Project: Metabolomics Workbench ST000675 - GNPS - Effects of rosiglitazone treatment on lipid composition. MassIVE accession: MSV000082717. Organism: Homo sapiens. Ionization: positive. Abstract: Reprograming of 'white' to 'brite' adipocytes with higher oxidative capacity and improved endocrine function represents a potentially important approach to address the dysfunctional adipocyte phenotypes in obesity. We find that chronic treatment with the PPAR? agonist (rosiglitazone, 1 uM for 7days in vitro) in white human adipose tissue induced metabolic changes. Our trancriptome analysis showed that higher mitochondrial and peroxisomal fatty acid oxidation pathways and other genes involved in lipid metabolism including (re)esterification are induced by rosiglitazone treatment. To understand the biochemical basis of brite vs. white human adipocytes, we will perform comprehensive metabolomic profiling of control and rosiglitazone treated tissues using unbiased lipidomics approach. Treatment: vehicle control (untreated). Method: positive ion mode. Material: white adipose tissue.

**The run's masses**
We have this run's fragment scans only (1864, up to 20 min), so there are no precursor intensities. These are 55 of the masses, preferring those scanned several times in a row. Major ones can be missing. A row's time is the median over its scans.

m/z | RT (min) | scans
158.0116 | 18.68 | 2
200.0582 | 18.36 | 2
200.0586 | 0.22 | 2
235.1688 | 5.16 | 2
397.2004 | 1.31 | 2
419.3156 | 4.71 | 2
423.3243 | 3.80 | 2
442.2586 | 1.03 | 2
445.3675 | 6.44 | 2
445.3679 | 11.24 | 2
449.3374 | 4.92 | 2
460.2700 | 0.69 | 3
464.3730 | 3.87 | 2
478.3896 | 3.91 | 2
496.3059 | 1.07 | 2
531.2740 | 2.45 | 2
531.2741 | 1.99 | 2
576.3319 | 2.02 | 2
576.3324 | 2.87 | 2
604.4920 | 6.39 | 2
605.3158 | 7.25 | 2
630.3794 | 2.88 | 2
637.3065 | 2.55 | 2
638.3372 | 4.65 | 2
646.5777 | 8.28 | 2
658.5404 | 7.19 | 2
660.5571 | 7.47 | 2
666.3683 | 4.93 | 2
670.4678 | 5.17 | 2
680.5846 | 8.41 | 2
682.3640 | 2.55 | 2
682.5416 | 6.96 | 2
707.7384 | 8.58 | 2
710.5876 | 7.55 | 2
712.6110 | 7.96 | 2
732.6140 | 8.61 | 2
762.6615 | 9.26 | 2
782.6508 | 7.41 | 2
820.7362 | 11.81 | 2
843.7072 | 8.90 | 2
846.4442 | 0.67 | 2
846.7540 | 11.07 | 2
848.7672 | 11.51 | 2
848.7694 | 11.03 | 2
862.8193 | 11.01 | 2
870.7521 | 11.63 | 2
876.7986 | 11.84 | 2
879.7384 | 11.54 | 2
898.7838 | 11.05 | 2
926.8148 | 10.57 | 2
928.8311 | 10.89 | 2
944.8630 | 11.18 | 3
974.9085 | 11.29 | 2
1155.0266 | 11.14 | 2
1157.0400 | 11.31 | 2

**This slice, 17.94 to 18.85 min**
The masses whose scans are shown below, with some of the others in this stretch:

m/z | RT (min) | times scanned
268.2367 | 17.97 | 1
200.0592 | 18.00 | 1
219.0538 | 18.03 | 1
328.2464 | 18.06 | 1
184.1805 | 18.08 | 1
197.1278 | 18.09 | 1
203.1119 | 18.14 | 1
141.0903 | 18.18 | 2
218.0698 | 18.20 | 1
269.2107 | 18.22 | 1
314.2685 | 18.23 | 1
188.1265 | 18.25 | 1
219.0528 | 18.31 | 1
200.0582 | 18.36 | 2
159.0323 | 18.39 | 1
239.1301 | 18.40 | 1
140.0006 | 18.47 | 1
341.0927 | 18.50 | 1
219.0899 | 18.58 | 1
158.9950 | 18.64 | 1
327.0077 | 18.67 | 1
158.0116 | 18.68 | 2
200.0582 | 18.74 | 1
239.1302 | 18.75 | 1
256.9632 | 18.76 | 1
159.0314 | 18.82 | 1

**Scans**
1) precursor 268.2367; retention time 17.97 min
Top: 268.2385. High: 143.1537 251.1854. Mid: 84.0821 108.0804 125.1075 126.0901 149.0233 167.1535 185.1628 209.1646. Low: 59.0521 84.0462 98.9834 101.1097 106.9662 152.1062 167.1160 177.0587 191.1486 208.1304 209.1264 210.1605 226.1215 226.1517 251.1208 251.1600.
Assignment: Neutral losses: C3H9N to 209.1646. Small ions: 143.1537 C8H19N2+, 125.1075 C7H13N2+, 108.0804 C7H10N+.

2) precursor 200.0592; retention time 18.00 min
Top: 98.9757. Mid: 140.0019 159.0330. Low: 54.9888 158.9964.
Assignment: Likely calcium adduct ion: CaC7H14NO3+. Confidence 0.58.

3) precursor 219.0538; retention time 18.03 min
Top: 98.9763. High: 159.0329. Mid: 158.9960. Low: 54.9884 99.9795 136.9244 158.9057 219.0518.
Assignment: Likely metal adduct ion. Confidence 0.60.

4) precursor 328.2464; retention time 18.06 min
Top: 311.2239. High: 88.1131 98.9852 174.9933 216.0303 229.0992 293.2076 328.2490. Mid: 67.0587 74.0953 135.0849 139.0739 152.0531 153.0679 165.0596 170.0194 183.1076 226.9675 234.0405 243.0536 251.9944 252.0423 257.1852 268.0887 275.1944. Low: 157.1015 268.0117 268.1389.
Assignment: Tentative composition C18H34NO4+. This scan alone may not settle the call.

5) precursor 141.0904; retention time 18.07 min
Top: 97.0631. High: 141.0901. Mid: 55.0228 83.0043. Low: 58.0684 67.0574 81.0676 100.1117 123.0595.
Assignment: Ion formula C8H13O2+; adduct and structure open. This scan alone may not settle the call. Much of the strong signal is not assigned to this ion.

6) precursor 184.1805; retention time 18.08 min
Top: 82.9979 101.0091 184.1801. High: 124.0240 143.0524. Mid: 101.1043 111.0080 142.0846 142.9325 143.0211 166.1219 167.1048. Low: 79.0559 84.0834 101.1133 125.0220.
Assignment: Tentative composition C10H22N3+. The call may need more than this one scan. Much of the strong signal is not assigned to this ion.

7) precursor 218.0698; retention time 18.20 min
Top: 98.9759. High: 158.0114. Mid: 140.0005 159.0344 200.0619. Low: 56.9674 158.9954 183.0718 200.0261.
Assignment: Likely calcium adduct ion: CaC7H16NO4+. Confidence 0.62.

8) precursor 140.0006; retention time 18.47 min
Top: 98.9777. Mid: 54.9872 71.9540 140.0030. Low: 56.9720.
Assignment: Likely inorganic or metal-containing ion. Confidence 0.80.

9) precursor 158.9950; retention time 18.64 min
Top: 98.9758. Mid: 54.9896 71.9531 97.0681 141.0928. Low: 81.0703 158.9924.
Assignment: Likely inorganic or metal-containing ion. Confidence 0.80.

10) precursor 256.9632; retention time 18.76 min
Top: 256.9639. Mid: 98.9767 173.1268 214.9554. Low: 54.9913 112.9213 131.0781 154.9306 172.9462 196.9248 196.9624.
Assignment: Likely inorganic or metal-containing ion. Confidence 0.80.

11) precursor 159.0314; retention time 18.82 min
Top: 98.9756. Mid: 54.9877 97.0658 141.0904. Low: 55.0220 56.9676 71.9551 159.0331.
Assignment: Likely inorganic or metal-containing ion. This scan alone may not settle the call. Confidence 0.52.

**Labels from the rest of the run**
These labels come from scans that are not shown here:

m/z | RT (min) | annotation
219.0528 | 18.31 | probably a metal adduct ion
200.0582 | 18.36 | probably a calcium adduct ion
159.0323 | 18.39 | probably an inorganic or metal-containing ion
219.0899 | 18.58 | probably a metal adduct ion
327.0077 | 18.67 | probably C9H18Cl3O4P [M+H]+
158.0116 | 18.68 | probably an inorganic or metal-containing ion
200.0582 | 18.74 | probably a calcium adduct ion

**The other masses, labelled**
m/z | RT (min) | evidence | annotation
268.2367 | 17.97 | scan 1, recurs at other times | unlabelled (perhaps background, or a peak's tail)
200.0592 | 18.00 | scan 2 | probably a calcium adduct ion
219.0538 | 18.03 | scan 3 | probably a metal adduct ion
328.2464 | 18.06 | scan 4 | tentatively C18H34NO4+
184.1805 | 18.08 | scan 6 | tentatively C10H22N3+ (the spectrum may be mixed)
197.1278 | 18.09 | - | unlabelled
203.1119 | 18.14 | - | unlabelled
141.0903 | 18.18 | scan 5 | probably C8H13O2+ (the spectrum may be mixed)
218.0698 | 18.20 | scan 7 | probably a calcium adduct ion
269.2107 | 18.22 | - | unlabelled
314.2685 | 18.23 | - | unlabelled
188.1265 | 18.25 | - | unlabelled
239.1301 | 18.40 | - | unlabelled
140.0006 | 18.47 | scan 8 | probably an inorganic or metal-containing ion
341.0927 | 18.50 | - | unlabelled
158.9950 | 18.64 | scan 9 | probably an inorganic or metal-containing ion
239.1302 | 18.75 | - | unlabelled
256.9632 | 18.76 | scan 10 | probably an inorganic or metal-containing ion
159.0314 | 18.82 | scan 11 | probably an inorganic or metal-containing ion